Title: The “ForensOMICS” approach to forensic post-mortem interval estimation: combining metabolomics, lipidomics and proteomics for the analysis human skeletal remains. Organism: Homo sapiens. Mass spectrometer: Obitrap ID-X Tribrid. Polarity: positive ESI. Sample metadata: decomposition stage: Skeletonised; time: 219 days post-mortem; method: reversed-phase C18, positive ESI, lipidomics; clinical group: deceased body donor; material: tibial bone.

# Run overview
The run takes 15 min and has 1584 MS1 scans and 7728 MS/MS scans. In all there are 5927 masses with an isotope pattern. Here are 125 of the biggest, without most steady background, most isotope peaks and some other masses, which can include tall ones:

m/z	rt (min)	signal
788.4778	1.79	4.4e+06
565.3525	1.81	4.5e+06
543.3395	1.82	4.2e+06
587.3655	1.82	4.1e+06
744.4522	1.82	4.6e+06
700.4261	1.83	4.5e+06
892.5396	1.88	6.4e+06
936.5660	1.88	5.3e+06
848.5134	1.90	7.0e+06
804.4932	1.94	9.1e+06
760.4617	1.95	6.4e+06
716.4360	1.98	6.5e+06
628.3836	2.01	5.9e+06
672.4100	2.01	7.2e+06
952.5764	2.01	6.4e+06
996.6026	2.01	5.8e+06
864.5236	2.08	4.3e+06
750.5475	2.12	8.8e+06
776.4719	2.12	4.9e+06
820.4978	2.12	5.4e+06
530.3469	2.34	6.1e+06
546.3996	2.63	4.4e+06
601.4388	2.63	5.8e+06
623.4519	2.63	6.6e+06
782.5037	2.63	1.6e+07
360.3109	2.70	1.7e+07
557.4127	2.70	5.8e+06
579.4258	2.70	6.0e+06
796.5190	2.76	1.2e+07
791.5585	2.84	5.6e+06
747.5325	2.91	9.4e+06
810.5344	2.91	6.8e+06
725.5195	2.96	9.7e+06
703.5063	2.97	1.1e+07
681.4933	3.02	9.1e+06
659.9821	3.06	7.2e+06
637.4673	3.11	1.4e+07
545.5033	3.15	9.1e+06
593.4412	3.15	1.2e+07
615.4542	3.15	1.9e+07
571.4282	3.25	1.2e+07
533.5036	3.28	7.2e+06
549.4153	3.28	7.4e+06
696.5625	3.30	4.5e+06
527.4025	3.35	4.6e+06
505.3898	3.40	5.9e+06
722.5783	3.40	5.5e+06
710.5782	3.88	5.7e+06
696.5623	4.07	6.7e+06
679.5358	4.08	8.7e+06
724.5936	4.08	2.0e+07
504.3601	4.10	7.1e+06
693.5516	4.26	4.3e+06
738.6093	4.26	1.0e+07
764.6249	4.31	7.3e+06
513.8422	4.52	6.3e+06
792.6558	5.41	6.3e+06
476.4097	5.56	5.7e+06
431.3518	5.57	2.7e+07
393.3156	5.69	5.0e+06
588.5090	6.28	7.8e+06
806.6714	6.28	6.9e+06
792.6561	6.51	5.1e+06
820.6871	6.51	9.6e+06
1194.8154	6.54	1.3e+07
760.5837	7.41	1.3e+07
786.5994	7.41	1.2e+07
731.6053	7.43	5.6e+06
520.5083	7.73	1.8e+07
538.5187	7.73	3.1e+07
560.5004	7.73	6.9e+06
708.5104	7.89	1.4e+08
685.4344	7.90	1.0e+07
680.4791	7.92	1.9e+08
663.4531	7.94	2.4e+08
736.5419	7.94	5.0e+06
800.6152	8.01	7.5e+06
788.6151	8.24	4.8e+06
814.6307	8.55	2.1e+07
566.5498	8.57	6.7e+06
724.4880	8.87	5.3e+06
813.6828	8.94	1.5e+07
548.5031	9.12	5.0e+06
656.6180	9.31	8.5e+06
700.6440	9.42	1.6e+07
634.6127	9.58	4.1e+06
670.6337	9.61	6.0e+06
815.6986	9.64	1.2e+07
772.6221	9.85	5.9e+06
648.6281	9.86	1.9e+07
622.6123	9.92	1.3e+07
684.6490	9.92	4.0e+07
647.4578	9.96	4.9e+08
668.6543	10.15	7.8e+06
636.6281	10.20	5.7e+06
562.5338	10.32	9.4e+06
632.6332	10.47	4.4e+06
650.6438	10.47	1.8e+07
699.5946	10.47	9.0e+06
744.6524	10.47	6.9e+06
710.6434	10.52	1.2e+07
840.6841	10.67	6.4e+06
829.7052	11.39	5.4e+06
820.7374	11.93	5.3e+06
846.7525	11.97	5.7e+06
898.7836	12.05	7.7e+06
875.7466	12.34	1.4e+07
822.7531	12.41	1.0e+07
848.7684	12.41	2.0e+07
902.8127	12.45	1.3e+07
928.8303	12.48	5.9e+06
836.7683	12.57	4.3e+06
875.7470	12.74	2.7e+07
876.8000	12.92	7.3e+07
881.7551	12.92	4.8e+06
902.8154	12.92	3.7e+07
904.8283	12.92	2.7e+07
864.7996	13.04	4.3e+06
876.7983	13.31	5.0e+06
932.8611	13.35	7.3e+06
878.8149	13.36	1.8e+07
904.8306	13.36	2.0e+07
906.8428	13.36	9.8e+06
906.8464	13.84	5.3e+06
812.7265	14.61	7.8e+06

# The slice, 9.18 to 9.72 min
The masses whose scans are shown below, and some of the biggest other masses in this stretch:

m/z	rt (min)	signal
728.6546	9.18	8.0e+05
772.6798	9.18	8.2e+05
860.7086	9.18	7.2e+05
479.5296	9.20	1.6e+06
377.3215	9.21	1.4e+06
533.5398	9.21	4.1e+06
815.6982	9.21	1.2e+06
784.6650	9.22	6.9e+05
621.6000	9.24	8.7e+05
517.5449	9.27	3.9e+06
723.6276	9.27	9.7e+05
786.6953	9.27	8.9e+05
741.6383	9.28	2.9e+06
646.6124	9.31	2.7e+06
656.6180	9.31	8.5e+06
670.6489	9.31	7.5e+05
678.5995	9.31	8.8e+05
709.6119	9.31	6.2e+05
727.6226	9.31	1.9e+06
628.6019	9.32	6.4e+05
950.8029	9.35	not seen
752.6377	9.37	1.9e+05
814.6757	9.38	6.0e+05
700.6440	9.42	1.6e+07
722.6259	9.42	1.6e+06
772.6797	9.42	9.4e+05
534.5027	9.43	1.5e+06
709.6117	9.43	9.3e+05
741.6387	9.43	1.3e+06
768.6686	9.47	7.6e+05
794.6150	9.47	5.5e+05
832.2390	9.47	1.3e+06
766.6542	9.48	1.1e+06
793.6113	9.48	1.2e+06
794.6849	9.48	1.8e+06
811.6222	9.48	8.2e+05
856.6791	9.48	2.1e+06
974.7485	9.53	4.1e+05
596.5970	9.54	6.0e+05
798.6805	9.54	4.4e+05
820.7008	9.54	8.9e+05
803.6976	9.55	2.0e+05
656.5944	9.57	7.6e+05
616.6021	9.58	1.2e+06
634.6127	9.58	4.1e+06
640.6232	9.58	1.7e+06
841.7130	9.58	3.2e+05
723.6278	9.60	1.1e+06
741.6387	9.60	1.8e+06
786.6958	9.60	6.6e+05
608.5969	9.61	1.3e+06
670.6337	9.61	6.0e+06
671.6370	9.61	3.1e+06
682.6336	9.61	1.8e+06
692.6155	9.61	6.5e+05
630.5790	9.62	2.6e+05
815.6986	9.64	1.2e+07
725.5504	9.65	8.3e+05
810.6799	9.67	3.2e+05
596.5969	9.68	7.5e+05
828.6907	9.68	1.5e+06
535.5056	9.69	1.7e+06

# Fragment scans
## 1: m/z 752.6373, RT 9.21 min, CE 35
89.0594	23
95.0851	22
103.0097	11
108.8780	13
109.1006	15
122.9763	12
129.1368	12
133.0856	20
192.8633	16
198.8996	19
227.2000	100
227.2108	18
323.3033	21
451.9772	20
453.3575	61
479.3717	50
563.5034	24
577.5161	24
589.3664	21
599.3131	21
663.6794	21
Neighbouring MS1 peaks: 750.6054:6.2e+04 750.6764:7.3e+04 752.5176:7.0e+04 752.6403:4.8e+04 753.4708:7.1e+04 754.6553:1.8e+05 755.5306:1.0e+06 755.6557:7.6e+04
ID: Best ion formula, uncertain: C45H86NO7+. The spectrum may be mixed.
Assigned peaks:
  95.0851 C7H11+
  109.1006 C8H13+
  227.2000 C14H27O2+
  453.3575 C27H49O5+
  479.3717 C29H51O5+
  563.5034 C36H67O4+
  577.5161 C37H69O4+

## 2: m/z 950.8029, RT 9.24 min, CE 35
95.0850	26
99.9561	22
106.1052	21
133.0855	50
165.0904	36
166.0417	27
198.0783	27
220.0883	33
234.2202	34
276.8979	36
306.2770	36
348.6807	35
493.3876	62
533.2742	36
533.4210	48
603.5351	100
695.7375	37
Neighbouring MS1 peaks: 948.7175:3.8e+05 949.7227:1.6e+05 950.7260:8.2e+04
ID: Best ion formula, uncertain: C57H108NO9+. Likely class: Glycerolipids. A better scan would help confirm this.
Assigned peaks:
  95.0850 C7H11+
  165.0904 C10H13O2+
  220.0883 C16H12O+•
  234.2202 C16H28N+
  493.3876 C30H53O5+
  603.5351 C39H71O4+

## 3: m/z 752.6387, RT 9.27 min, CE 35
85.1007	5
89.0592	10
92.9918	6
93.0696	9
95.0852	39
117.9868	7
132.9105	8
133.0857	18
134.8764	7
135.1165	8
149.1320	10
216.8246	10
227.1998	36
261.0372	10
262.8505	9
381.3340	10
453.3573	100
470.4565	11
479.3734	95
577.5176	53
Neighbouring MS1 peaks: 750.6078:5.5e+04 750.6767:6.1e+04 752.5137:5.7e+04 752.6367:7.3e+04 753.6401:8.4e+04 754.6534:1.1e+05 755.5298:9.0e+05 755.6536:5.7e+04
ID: Small ions: 149.1320 C11H17+, 135.1165 C10H15+, 95.0852 C7H11+, 93.0696 C7H9+, 89.0592 C4H9O2+, 85.1007 C6H13+. No formula scored well. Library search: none.

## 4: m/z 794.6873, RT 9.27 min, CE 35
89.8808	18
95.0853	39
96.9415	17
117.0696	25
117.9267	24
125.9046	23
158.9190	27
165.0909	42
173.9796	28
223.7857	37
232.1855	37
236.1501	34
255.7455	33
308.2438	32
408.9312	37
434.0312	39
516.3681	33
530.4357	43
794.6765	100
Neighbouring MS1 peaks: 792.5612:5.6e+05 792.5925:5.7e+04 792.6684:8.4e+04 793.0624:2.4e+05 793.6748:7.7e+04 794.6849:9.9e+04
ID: Best ion formula, uncertain: C48H92NO7+. A better scan would help confirm this.

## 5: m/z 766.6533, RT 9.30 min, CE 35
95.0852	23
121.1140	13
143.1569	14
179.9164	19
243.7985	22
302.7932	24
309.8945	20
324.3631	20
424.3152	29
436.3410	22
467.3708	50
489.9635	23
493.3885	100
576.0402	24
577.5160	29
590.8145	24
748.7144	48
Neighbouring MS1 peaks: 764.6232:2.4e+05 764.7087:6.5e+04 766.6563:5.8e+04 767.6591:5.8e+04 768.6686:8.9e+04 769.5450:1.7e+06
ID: Composition C46H88NO7+; not identified further. A better scan would help confirm this.

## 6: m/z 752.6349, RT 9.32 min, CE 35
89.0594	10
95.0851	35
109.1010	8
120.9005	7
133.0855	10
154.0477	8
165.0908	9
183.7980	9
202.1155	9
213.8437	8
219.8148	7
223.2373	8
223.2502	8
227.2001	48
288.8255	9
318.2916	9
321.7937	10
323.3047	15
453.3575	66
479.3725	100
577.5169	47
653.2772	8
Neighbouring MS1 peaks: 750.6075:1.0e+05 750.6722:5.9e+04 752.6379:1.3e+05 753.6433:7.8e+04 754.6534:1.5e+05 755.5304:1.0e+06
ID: Best ion formula, uncertain: C45H86NO7+.
Assigned peaks:
  95.0851 C7H11+
  109.1010 C8H13+
  165.0908 C10H13O2+
  227.2001 C14H27O2+
  453.3575 C27H49O5+
  479.3725 C29H51O5+
  577.5169 C37H69O4+

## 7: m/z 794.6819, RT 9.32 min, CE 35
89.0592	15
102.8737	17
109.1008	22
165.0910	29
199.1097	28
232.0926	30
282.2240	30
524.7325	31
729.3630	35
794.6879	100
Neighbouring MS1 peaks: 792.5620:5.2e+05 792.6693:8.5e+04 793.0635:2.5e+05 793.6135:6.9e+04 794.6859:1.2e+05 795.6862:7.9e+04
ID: Best ion formula, uncertain: C48H92NO7+. A better scan would help confirm this.

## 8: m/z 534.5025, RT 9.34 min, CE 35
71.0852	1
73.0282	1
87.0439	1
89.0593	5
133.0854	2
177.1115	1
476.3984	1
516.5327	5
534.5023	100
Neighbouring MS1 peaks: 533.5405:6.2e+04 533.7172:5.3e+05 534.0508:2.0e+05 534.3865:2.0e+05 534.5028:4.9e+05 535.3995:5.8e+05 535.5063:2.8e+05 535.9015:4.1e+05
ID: Small ions: 89.0593 C4H9O2+, 87.0439 C4H7O2+, 73.0282 C3H5O2+, 71.0852 C5H11+. No formula scored well. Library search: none.

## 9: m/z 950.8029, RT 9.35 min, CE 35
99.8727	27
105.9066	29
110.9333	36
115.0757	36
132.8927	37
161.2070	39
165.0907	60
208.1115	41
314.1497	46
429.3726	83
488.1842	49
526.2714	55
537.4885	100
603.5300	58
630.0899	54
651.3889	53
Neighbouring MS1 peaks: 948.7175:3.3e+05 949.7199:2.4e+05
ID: Best ion formula, uncertain: C57H108NO9+. A better scan would help confirm this.

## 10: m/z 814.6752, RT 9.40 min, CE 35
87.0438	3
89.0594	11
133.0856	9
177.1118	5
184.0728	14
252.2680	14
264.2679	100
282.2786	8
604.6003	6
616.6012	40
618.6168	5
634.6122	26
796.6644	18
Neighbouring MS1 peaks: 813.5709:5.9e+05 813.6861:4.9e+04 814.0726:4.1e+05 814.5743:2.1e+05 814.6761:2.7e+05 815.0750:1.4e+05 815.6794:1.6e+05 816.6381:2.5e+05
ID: Likely formula C47H91NO9 ([M+H]+, ion C47H92NO9+). Likely class: Sphingolipids.
Assigned peaks:
  252.2680 C17H34N+
  264.2679 C18H34N+
  282.2786 C18H36NO+
  604.6003 C40H78NO2+
  616.6012 C41H78NO2+
  618.6168 C41H80NO2+
  634.6122 C41H80NO3+
  796.6644 C47H90NO8+

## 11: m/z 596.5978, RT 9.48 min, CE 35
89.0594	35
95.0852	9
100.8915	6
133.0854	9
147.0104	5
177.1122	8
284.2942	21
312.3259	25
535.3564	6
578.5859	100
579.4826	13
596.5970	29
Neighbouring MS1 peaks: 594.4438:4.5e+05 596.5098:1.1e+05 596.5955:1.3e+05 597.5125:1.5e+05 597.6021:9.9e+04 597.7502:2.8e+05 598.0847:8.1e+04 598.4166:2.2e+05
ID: Likely formula C38H77NO3 ([M+H]+, ion C38H78NO3+). Likely class: Sphingolipids.
Assigned peaks:
  95.0852 C7H11+
  284.2942 C18H38NO+
  312.3259 C20H42NO+
  578.5859 C38H76NO2+
  596.5970 C38H78NO3+ precursor

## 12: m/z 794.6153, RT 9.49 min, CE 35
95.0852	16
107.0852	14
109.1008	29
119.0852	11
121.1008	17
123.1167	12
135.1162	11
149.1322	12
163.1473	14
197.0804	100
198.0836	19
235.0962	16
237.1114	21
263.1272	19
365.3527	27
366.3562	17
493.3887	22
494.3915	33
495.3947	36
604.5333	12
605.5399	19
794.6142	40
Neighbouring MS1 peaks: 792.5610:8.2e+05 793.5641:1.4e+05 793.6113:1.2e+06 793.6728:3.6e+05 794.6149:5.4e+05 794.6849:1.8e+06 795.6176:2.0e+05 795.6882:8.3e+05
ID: Small ions: 163.1473 C12H19+, 149.1322 C11H17+, 135.1162 C10H15+, 123.1167 C9H15+, 121.1008 C9H13+, 119.0852 C9H11+, 109.1008 C8H13+, 107.0852 C8H11+, 95.0852 C7H11+. No formula scored well. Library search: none. The spectrum may be mixed.

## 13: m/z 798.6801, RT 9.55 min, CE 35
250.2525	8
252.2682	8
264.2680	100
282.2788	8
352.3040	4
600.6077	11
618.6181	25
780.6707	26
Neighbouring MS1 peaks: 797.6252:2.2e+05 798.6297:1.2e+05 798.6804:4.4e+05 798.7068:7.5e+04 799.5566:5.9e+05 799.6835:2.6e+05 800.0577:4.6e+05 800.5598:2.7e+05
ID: Level 3: HexCer 18:1;O2/23:0 | C47H91NO8 | [M+H]+. Double-bond positions are not determined.
Assigned peaks:
  250.2525 C17H32N+
  252.2682 C17H34N+
  264.2680 C18H34N+
  282.2788 C18H36NO+
  600.6077 C41H78NO+
  618.6181 C41H80NO2+
  780.6707 C47H90NO7+

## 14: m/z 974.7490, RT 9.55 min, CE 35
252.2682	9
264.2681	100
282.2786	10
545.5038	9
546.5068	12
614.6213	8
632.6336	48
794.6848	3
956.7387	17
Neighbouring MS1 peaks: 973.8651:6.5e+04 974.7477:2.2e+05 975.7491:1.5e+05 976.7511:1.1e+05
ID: Level 3: C54H103NO13 | [M+H]+ | Hex2Cer 18:1;O2/24:0 or isomer. Class: dihexosylceramide.
Assigned peaks:
  252.2682 C17H34N+
  264.2681 C18H34N+
  282.2786 C18H36NO+
  614.6213 C42H80NO+
  632.6336 C42H82NO2+
  794.6848 C48H92NO7+

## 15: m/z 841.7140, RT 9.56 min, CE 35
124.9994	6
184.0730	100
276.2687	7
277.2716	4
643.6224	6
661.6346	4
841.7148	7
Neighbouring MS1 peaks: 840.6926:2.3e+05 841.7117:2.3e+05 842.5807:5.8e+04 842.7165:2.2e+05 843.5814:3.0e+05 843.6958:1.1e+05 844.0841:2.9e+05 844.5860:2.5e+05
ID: Fragments are those of a sphingomyelin. Mass fits SM 44:2;O2, C49H97N2O6P, as [M+H]+.
Assigned peaks:
  124.9994 C2H6O4P+
  184.0730 C5H15NO4P+
  276.2687 C19H34N+
  661.6346 C39H86N2O3P+
  841.7148 C49H98N2O6P+ precursor

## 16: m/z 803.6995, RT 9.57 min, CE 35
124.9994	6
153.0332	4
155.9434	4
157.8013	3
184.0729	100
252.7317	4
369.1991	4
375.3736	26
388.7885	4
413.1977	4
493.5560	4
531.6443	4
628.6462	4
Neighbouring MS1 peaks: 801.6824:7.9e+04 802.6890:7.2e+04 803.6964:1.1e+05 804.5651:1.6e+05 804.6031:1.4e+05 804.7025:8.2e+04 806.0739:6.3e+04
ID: SM 41:0;O2, C46H95N2O6P, [M+H]+; sphingomyelin by its class-specific fragments. Sum composition; the individual chains are not resolved.
Assigned peaks:
  124.9994 C2H6O4P+
  184.0729 C5H15NO4P+

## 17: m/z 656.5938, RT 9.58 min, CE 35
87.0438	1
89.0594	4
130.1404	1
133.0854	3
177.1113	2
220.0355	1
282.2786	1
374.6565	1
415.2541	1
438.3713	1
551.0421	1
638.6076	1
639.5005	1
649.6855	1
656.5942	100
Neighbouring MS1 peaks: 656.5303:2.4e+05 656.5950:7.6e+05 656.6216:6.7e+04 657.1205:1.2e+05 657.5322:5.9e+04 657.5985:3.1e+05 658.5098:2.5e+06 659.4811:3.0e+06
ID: Likely the lipid Cer 41:2;O2 (C41H79NO3, [M+Na]+). Another ion of the same compound would help confirm this.
Assigned peaks:
  87.0438 C4H7O2+
  282.2786 C18H36NO+
  656.5942 C41H79NNaO3+ precursor

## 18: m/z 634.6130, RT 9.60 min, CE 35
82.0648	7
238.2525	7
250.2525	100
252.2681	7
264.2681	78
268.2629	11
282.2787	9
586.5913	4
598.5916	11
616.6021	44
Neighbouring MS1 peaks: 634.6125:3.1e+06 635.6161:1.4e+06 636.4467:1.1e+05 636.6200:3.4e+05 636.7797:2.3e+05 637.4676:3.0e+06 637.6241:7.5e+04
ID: Comes out with scan 17, and together they fit one molecule, C41H79NO3, as [M+Na]+ there and [M+H]+ here. Level 3: Cer 41:2;O2 | C41H79NO3 | [M+H]+. Only the total of carbons and double bonds is known.
Assigned peaks:
  82.0648 C5H8N+
  238.2525 C16H32N+
  250.2525 C17H32N+
  252.2681 C17H34N+
  264.2681 C18H34N+
  268.2629 C17H34NO+
  282.2787 C18H36NO+
  598.5916 C41H76NO+
  616.6021 C41H78NO2+

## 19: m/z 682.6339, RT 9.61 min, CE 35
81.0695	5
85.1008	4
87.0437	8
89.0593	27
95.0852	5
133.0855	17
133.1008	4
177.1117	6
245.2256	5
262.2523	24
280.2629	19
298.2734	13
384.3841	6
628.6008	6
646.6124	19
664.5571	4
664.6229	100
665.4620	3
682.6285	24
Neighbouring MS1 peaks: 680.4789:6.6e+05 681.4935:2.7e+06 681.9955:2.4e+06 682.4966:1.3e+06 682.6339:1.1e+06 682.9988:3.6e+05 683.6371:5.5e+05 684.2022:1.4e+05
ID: Likely formula C42H83NO5 ([M+H]+, ion C42H84NO5+). Likely class: Sphingolipids.
Assigned peaks:
  81.0695 C6H9+
  87.0437 C4H7O2+
  95.0852 C7H11+
  245.2256 C18H29+
  262.2523 C18H32N+
  280.2629 C18H34NO+
  298.2734 C18H36NO2+
  628.6008 C42H78NO2+
  646.6124 C42H80NO3+
  664.6229 C42H82NO4+
  682.6285 C42H84NO5+ precursor

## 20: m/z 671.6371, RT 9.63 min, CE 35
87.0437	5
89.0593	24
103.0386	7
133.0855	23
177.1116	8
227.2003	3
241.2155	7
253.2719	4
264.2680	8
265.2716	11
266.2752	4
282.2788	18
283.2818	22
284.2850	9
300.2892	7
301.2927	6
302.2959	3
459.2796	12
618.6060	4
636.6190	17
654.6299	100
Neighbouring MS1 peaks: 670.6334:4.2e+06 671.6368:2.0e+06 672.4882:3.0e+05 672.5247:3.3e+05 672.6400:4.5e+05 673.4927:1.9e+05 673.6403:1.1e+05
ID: Composition C41H84NO5+; not identified further. What was isolated is the M+1 isotope of that ion.

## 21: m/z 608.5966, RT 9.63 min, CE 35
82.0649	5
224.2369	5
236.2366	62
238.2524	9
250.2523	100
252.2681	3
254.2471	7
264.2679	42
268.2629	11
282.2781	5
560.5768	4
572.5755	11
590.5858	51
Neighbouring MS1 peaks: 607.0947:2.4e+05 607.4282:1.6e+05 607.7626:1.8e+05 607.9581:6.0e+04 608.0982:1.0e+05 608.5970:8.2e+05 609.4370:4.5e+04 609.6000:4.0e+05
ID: Fragments are those of a ceramide. Mass fits Cer 39:1;O2, C39H77NO3, as [M+H]+.
Assigned peaks:
  82.0649 C5H8N+
  224.2369 C15H30N+
  236.2366 C16H30N+
  238.2524 C16H32N+
  250.2523 C17H32N+
  254.2471 C16H32NO+
  264.2679 C18H34N+
  268.2629 C17H34NO+
  282.2781 C18H36NO+
  560.5768 C38H74NO+
  572.5755 C39H74NO+
  590.5858 C39H76NO2+

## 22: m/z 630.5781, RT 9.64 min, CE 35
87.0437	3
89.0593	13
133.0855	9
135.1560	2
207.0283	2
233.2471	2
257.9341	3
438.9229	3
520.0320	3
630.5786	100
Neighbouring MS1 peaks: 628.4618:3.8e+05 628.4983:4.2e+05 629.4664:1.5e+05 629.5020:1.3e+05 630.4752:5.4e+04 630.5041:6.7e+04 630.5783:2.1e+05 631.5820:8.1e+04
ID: Elutes with scan 21, and together they fit one molecule, C39H77NO3, as [M+H]+ there and [M+Na]+ here. A weak lead: Cer 39:1;O2, C39H77NO3, [M+Na]+. Another ion of the same compound would help confirm this.
Assigned peaks:
  87.0437 C4H7O2+
  630.5786 C39H77NNaO3+ precursor

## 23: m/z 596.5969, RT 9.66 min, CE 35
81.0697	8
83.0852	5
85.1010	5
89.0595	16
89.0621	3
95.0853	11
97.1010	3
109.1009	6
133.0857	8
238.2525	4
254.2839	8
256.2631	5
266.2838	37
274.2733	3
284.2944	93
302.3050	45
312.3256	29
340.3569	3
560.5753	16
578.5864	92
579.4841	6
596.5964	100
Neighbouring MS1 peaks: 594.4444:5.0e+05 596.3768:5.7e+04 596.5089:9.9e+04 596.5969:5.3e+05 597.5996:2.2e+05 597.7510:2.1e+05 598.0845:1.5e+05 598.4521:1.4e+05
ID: Likely formula C38H77NO3 ([M+H]+, ion C38H78NO3+). Likely class: Sphingolipids.
Assigned peaks:
  81.0697 C6H9+
  83.0852 C6H11+
  85.1010 C6H13+
  95.0853 C7H11+
  109.1009 C8H13+
  254.2839 C17H36N+
  256.2631 C16H34NO+
  266.2838 C18H36N+
  284.2944 C18H38NO+
  302.3050 C18H40NO2+
  312.3256 C20H42NO+
  560.5753 C38H74NO+
  578.5864 C38H76NO2+
  596.5964 C38H78NO3+ precursor

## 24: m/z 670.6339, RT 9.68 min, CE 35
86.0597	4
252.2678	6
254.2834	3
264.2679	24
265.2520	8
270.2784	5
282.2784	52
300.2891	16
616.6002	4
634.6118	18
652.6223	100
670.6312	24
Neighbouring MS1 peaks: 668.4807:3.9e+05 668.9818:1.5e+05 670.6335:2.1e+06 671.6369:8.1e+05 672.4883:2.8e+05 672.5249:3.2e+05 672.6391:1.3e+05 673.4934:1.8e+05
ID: Likely formula C41H83NO5 ([M+H]+, ion C41H84NO5+).
Assigned peaks:
  252.2678 C17H34N+
  264.2679 C18H34N+
  265.2520 C18H33O+
  270.2784 C17H36NO+
  282.2784 C18H36NO+
  300.2891 C18H38NO2+
  616.6002 C41H78NO2+
  634.6118 C41H80NO3+
  652.6223 C41H82NO4+
  670.6312 C41H84NO5+ precursor

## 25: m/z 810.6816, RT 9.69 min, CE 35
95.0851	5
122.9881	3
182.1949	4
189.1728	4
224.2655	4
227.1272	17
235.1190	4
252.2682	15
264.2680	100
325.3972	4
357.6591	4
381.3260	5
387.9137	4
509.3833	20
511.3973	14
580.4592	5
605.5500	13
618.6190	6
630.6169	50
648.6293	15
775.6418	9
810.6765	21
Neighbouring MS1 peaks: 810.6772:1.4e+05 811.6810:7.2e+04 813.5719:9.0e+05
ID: Level 3: HexCer 18:1;O2/24:1 | C48H91NO8 | [M+H]+. Double-bond positions are not determined.
Assigned peaks:
  95.0851 C7H11+
  227.1272 C12H19O4+
  252.2682 C17H34N+
  264.2680 C18H34N+
  509.3833 C30H53O6+
  511.3973 C30H55O6+
  605.5500 C39H73O4+
  630.6169 C42H80NO2+
  648.6293 C42H82NO3+
  775.6418 C48H87O7+
  810.6765 C48H92NO8+ precursor

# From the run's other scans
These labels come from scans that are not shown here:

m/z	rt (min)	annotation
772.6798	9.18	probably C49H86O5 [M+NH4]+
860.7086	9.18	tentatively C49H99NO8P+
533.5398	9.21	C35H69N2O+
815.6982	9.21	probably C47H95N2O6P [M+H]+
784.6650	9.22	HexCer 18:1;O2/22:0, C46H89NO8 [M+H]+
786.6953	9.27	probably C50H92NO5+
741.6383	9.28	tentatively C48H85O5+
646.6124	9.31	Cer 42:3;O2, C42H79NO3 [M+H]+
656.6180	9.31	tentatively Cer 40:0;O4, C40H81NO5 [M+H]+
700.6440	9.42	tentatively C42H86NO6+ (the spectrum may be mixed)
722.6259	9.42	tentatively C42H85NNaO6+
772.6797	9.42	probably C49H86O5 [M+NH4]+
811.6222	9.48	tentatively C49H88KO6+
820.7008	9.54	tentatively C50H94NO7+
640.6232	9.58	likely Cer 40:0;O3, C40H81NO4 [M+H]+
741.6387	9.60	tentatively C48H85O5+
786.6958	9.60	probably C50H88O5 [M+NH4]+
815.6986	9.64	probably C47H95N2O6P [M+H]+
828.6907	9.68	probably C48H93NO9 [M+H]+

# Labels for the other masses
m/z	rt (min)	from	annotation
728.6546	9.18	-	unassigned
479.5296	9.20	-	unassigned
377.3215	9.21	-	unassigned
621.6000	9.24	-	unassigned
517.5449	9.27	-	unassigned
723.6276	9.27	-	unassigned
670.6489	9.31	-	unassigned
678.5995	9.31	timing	probably [M+Na]+ of the molecule that gives 656.6180 (tentatively Cer 40:0;O4)
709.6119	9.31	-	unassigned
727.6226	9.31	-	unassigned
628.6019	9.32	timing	probably [M+H-H2O]+ of the molecule that gives 646.6124 (Cer 42:3;O2)
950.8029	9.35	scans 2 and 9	tentatively C57H108NO9+ (not in the survey scan, so doubtful)
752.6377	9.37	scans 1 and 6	tentatively C45H86NO7+ (the spectrum may be mixed)
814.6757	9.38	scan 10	probably C47H91NO9 [M+H]+
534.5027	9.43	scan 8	unassigned
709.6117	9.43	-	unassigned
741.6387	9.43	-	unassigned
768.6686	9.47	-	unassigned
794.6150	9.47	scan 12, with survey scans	probably an isotope peak of 793.6113
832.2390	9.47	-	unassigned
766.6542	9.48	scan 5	probably C46H88NO7+
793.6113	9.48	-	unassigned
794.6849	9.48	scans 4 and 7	tentatively C48H92NO7+
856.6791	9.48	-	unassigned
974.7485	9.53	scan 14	tentatively Hex2Cer 18:1;O2/24:0 or an isomer, C54H103NO13 [M+H]+
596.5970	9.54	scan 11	probably C38H77NO3 [M+H]+
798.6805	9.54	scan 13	HexCer 18:1;O2/23:0, C47H91NO8 [M+H]+
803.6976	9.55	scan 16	SM 41:0;O2, C46H95N2O6P [M+H]+
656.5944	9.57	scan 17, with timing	probably [M+Na]+ of the molecule that gives 634.6127 (Cer 41:2;O2)
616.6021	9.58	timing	probably [M+H-H2O]+ of the molecule that gives 634.6127 (Cer 41:2;O2)
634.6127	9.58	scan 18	Cer 41:2;O2, C41H79NO3 [M+H]+
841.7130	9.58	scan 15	SM 44:2;O2, C49H97N2O6P [M+H]+
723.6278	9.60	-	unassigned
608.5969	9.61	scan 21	Cer 39:1;O2, C39H77NO3 [M+H]+
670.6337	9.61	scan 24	probably C41H83NO5 [M+H]+
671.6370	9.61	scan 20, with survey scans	probably an isotope peak of 670.6337
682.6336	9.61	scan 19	probably C42H83NO5 [M+H]+
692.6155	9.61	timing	probably [M+Na]+ of the molecule that gives 670.6337 (C41H83NO5)
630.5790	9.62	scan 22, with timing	probably [M+Na]+ of the molecule that gives 608.5969 (Cer 39:1;O2)
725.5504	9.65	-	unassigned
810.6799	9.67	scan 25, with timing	HexCer 18:1;O2/24:1, C48H91NO8 [M+H]+, though it may just be [M+H-H2O]+ of the molecule that gives 828.6907 (C48H93NO9)
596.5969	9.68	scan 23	probably C38H77NO3 [M+H]+
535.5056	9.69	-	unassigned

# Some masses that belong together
- At 9.31 min, 2 masses probably come from one molecule, Cer 42:3;O2 (C42H79NO3): 646.6124 [M+H]+ and 628.6019 [M+H-H2O]+.
- At 9.31 min, 2 masses probably come from one molecule, tentatively Cer 40:0;O4 (C40H81NO5): 656.6180 [M+H]+ and 678.5995 [M+Na]+.
- At 9.58 min, 3 masses probably come from one molecule, Cer 41:2;O2 (C41H79NO3): 634.6127 [M+H]+, 656.5944 [M+Na]+ and 616.6021 [M+H-H2O]+.
- At 9.61 min, 2 masses probably come from one molecule, Cer 39:1;O2 (C39H77NO3): 608.5969 [M+H]+ and 630.5790 [M+Na]+.
- At 9.61 min, 2 masses probably come from one molecule, C41H83NO5: 670.6337 [M+H]+ and 692.6155 [M+Na]+.